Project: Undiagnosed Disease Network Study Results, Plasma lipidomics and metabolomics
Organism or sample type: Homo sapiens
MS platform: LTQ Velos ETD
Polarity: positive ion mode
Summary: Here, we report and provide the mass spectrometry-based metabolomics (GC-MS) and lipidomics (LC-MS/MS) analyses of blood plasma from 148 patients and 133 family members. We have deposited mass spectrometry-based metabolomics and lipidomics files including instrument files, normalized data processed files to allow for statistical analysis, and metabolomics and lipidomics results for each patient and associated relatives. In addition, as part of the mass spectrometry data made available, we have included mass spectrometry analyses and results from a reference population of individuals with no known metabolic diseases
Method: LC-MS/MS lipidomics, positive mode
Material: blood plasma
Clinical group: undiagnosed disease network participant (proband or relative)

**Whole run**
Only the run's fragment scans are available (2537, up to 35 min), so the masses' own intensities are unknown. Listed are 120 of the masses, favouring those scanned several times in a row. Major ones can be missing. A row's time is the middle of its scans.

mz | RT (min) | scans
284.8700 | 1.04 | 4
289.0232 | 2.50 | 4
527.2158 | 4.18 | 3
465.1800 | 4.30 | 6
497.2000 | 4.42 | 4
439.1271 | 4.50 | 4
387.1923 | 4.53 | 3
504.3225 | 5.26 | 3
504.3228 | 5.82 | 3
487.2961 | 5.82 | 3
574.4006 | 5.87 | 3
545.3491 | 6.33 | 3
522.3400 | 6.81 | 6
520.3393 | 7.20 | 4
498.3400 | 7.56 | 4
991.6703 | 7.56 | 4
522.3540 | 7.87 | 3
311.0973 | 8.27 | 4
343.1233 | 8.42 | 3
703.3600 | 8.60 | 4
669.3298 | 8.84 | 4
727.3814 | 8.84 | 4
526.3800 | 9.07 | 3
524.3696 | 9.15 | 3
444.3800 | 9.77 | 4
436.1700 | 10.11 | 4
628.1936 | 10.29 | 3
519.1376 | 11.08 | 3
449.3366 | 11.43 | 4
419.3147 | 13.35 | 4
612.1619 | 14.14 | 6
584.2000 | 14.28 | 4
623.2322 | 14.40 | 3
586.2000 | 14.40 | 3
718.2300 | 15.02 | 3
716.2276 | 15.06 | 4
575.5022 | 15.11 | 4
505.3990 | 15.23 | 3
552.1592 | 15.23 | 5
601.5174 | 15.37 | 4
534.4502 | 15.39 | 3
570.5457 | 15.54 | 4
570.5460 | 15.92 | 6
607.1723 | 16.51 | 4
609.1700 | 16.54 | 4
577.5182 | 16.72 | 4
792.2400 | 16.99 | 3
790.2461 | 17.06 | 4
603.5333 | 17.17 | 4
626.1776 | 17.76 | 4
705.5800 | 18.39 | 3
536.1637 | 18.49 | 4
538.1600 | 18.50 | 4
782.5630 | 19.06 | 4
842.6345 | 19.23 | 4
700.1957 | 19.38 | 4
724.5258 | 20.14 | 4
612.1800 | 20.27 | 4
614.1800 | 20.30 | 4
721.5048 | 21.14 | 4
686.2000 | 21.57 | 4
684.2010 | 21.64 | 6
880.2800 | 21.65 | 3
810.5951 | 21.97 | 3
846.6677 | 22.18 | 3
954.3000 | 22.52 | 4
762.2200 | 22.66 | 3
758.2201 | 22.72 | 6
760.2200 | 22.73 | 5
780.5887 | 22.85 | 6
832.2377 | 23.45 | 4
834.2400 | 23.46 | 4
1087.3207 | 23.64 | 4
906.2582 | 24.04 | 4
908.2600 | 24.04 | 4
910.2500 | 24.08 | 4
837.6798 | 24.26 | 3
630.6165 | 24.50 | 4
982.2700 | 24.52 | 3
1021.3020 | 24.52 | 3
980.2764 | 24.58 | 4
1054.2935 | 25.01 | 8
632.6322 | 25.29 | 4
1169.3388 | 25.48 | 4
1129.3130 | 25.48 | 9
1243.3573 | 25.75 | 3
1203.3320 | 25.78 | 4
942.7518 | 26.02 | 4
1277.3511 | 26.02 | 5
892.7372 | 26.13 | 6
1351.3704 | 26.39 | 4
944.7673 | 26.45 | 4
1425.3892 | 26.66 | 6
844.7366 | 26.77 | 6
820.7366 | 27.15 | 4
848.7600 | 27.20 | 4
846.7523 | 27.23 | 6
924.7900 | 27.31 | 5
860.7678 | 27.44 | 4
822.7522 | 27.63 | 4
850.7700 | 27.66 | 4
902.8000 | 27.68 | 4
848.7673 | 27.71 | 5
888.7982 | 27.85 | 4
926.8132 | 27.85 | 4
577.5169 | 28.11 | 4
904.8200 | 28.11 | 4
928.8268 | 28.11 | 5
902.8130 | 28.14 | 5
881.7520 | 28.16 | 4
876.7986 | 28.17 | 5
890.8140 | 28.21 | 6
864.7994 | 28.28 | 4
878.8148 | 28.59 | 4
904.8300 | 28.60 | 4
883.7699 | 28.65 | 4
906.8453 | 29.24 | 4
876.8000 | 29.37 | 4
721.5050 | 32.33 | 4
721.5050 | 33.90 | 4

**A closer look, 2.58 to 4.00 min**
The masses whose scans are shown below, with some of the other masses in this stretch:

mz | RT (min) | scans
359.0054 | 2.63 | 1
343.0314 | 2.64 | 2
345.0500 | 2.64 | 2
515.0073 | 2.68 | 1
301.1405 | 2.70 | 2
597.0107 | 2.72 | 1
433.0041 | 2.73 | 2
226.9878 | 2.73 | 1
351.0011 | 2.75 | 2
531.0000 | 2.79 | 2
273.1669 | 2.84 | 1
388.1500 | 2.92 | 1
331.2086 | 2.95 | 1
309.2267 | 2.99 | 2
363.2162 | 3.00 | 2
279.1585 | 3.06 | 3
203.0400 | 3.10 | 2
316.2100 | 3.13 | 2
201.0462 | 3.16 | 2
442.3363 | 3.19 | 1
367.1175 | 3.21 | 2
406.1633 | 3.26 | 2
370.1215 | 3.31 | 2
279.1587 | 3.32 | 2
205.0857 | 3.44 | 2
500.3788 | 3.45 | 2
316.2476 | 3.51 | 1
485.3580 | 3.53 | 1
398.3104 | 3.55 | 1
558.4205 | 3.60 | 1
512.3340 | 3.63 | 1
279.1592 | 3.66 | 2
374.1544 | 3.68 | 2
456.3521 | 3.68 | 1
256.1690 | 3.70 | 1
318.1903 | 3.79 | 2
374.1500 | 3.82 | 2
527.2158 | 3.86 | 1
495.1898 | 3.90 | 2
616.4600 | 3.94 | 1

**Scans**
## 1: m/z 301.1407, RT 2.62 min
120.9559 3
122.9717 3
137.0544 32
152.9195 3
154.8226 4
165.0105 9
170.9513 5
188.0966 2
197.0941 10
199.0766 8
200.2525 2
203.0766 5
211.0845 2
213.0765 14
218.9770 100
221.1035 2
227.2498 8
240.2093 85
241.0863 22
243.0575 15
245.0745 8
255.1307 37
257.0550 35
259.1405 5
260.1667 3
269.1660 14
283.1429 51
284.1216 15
Ion formula probably C16H22NaO4+. Another ion of the same compound would help confirm this. Much of the strong signal is not assigned to this ion.

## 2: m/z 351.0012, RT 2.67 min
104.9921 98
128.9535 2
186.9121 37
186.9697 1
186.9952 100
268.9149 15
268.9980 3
Probably not a sample metabolite as such: salt cluster ion, C8H12O8Na5+.

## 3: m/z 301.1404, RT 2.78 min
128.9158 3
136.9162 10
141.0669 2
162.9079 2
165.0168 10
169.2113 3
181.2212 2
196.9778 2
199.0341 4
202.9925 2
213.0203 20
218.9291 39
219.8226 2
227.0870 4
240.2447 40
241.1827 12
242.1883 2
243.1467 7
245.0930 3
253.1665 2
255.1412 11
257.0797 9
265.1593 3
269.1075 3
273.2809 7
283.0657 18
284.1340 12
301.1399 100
Ion formula probably C16H22NaO4+. A better scan would help confirm this.

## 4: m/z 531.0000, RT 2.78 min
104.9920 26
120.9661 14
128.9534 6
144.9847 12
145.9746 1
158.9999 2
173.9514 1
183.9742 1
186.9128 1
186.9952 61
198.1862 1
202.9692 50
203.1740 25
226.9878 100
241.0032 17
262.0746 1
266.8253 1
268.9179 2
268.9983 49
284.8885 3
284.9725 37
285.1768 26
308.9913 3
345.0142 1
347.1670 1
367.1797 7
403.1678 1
Reads as inorganic or metal-containing ion. A better scan would help confirm this.

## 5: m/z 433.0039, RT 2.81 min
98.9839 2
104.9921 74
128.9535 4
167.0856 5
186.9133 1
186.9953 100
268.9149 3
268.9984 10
Probably not a sample metabolite as such: salt cluster ion, C10H15O10Na6+.

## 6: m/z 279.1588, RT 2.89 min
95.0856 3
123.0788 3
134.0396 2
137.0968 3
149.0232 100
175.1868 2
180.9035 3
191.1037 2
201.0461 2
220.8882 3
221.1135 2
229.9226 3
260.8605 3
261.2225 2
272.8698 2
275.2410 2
Ion C16H23O4+, likely [M+H]+ of C16H22O4; structure open. Likely class: Benzene and substituted derivatives. A better scan would help confirm this.
Possible structures for C16H22O4 [M+H]+ (probability):
Dibutyl phthalate, CCCCOC(=O)c1ccccc1C(=O)OCCCC 0.22
Diisobutyl phthalate, CC(C)COC(=O)c1ccccc1C(=O)OCC(C)C 0.05
Octyl hydrogen phthalate, CCCCCCCCOC(=O)c1ccccc1C(=O)O 0.05
something else 0.68
Peaks:
149.0232 C8H5O3+

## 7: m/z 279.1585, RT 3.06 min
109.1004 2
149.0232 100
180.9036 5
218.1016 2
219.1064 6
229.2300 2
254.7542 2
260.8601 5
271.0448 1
Ion C16H23O4+, likely [M+H]+ of C16H22O4; structure open. Likely class: Benzene and substituted derivatives.
Peaks:
149.0232 C8H5O3+

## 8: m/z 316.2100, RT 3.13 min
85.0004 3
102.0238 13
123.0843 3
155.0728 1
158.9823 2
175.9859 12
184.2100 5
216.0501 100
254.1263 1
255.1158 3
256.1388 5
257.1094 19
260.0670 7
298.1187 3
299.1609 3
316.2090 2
Ion formula probably C16H30NO5+. A better scan would help confirm this. Much of the strong signal is not assigned to this ion.

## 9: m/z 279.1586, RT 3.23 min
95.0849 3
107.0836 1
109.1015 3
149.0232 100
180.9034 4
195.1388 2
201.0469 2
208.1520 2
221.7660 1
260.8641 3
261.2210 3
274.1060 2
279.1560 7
Tentatively Dibutyl phthalate, CCCCOC(=O)c1ccccc1C(=O)OCCCC or a related isomer (C16H22O4, [M+H]+). Likely class: Benzene and substituted derivatives.
Peaks:
149.0232 C8H5O3+
279.1560 precursor

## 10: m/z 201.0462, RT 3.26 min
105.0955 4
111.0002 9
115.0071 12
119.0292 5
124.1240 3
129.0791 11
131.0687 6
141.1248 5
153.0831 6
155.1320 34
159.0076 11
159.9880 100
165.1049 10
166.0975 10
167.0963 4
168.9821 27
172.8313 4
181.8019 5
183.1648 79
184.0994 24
Composition C13H10Cl+; not identified further. A better scan would help confirm this. Much of the strong signal is not assigned to this ion.

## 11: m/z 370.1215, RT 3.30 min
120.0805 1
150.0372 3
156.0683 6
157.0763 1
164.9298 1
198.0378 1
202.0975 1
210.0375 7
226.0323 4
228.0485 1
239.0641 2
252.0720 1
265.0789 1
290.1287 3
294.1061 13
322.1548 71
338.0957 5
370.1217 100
Candidate ion formulas, none certain: C19H20N3O3S+, score 0.64. The first would be C19H19N3O3S as [M+H]+. Under C19H20N3O3S+: fragment formulas: 338.0957 C18H16N3O2S+, 322.1548 C19H20N3O2+, 294.1061 C17H16N3S+, 290.1287 C18H16N3O+, 226.0323 C13H8NOS+, 210.0375 C13H8NS+, 150.0372 C8H8NS+. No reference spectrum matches.

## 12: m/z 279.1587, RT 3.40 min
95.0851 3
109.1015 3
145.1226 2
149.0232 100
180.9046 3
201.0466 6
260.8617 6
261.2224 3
Tentatively Dibutyl phthalate, CCCCOC(=O)c1ccccc1C(=O)OCCCC or a related isomer (C16H22O4, [M+H]+). Likely class: Benzene and substituted derivatives.
Peaks:
149.0232 C8H5O3+

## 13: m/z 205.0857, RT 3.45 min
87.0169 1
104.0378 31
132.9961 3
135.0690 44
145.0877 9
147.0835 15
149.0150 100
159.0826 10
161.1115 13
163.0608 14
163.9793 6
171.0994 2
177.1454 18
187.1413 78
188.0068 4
Ion formula probably C12H13O3+. A better scan would help confirm this. Much of the strong signal is not assigned to this ion.

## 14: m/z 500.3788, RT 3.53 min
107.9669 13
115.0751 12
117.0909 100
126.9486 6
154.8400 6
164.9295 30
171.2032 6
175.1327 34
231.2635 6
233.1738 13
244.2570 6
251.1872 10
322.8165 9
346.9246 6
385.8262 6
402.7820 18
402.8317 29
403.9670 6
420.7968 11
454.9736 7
[M+NH4]+ of C24H50O9, probably PPG (8), CC(O)COC(C)COC(C)COC(C)COC(C)COC(C)COC(C)COC(C)CO. Likely class: Organooxygen compounds. A better scan would help confirm this.
Possible structures for C24H50O9 [M+NH4]+ (probability):
PPG (8), CC(O)COC(C)COC(C)COC(C)COC(C)COC(C)COC(C)COC(C)CO 0.70
OCCCOCCCOCCCOCCCOCCCOCCCOCCCOCCCO 0.04
CC(O)COC(C)COC(C)COC(C)COCC(C)OCC(C)OCC(C)OCC(C)O 0.04
something else 0.22
Peaks:
115.0751 C6H11O2+
117.0909 C6H13O2+
175.1327 C9H19O3+
233.1738 C12H25O4+

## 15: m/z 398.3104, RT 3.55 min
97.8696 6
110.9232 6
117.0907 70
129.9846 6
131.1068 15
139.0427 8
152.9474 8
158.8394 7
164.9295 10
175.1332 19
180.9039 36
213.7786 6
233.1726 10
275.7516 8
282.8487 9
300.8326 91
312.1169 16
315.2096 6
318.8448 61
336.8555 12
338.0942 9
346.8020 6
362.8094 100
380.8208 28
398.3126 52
Low-mass fragments fit 131.1068 C7H15O2+, 117.0907 C6H13O2+. Formula: undetermined. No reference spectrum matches.

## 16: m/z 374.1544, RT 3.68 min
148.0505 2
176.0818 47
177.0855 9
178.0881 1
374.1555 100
Tentatively Trazodone, O=c1n(CCCN2CCN(c3cccc(Cl)c3)CC2)nc2ccccn12 or a related isomer (C19H22ClN5O, [M+H]+). The selected precursor is its M+2 isotope peak.

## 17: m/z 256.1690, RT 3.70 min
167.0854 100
Ion formula probably C17H22NO+. Likely class: Benzene and substituted derivatives. A better scan would help confirm this.
Peaks:
167.0854 C13H11+ (C4H11NO lost)

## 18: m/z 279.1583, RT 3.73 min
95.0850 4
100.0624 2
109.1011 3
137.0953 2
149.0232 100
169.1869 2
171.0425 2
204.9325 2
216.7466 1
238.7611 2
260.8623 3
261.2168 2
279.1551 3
Tentatively Dibutyl phthalate, CCCCOC(=O)c1ccccc1C(=O)OCCCC or a related isomer (C16H22O4, [M+H]+). Likely class: Benzene and substituted derivatives.
Peaks:
149.0232 C8H5O3+

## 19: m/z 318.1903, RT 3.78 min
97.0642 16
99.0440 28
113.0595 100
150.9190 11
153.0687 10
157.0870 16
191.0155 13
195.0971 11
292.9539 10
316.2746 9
Ion formula probably C15H28NO6+.
Peaks:
97.0642 C6H9O+
99.0440 C5H7O2+
113.0595 C6H9O2+
153.0687 C12H9+

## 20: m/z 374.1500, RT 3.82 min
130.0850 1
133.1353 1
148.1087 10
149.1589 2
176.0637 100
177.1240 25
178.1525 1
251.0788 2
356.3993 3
Ion formula probably C19H21FN3O4+. A better scan would help confirm this.
Peaks:
148.1087 C5H14N3O2+
176.0637 C11H9FO+•

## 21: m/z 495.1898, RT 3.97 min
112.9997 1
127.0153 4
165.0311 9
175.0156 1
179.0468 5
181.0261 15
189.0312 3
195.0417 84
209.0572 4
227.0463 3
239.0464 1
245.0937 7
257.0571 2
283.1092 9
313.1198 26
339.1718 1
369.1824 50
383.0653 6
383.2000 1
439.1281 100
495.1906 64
Mass differences fit C4H8 to 439.1281. Candidate ion formulas, none certain: C21H37O9P2+, score 0.84. The first would be C21H36O9P2 as [M+H]+. Under C21H37O9P2+: assigned product ions: 439.1281 C17H29O9P2+, 383.0653 C13H21O9P2+, 369.1824 C19H30O5P+, 313.1198 C15H22O5P+, 283.1092 C14H20O4P+, 245.0937 C11H18O4P+, 195.0417 C6H12O5P+, 181.0261 C5H10O5P+, 179.0468 C6H12O4P+, 165.0311 C5H10O4P+, 127.0153 C2H8O4P+. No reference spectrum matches.

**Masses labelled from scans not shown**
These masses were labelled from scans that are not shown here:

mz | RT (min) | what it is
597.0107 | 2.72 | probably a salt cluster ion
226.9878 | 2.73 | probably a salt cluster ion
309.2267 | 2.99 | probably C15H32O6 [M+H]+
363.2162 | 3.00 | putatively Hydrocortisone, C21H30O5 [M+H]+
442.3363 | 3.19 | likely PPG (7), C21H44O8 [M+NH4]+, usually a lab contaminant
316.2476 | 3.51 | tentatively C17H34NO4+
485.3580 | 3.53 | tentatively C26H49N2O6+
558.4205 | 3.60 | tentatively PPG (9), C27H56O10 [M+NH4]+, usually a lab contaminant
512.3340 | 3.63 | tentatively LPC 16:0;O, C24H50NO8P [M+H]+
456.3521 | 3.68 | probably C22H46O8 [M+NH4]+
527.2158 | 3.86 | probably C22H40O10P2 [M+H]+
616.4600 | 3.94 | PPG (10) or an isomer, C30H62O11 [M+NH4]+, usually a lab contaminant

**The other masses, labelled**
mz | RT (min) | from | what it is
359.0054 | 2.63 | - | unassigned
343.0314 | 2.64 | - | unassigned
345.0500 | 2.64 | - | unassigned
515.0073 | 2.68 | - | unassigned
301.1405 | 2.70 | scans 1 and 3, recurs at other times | tentatively C16H22NaO4+ (the spectrum may be mixed) (perhaps background, or a peak's tail)
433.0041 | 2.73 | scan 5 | probably a salt cluster ion
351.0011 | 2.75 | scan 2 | probably a salt cluster ion
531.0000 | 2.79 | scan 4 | probably an inorganic or metal-containing ion
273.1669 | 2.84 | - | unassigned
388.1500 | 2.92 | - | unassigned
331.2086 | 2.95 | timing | probably [M+Na]+ of the molecule that gives 309.2267 (C15H32O6)
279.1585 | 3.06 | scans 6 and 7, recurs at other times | probably C16H22O4 [M+H]+ (perhaps background, or a peak's tail)
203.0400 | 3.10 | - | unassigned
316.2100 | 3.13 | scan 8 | tentatively C16H30NO5+ (the spectrum may be mixed)
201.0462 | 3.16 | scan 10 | probably C13H10Cl+ (the spectrum may be mixed)
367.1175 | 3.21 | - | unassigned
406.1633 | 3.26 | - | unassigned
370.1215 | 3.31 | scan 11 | unassigned
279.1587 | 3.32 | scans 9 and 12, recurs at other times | tentatively Dibutyl phthalate or an isomer, C16H22O4 [M+H]+, usually a lab contaminant (perhaps background, or a peak's tail)
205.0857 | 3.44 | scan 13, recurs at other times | tentatively C12H13O3+ (the spectrum may be mixed) (perhaps background, or a peak's tail)
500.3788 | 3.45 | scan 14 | likely PPG (8), C24H50O9 [M+NH4]+, usually a lab contaminant
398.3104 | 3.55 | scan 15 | unassigned
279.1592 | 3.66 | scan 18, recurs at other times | tentatively Dibutyl phthalate or an isomer, C16H22O4 [M+H]+, usually a lab contaminant (perhaps background, or a peak's tail)
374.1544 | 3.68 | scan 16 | perhaps an isotope peak of C19H23ClN5O+
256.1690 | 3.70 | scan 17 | tentatively C17H22NO+
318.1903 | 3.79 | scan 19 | tentatively C15H28NO6+
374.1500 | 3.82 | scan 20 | tentatively C19H21FN3O4+
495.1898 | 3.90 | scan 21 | unassigned

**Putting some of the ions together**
- At 2.99 min, 2 masses probably come from one molecule, C15H32O6: 309.2267 [M+H]+ and 331.2086 [M+Na]+.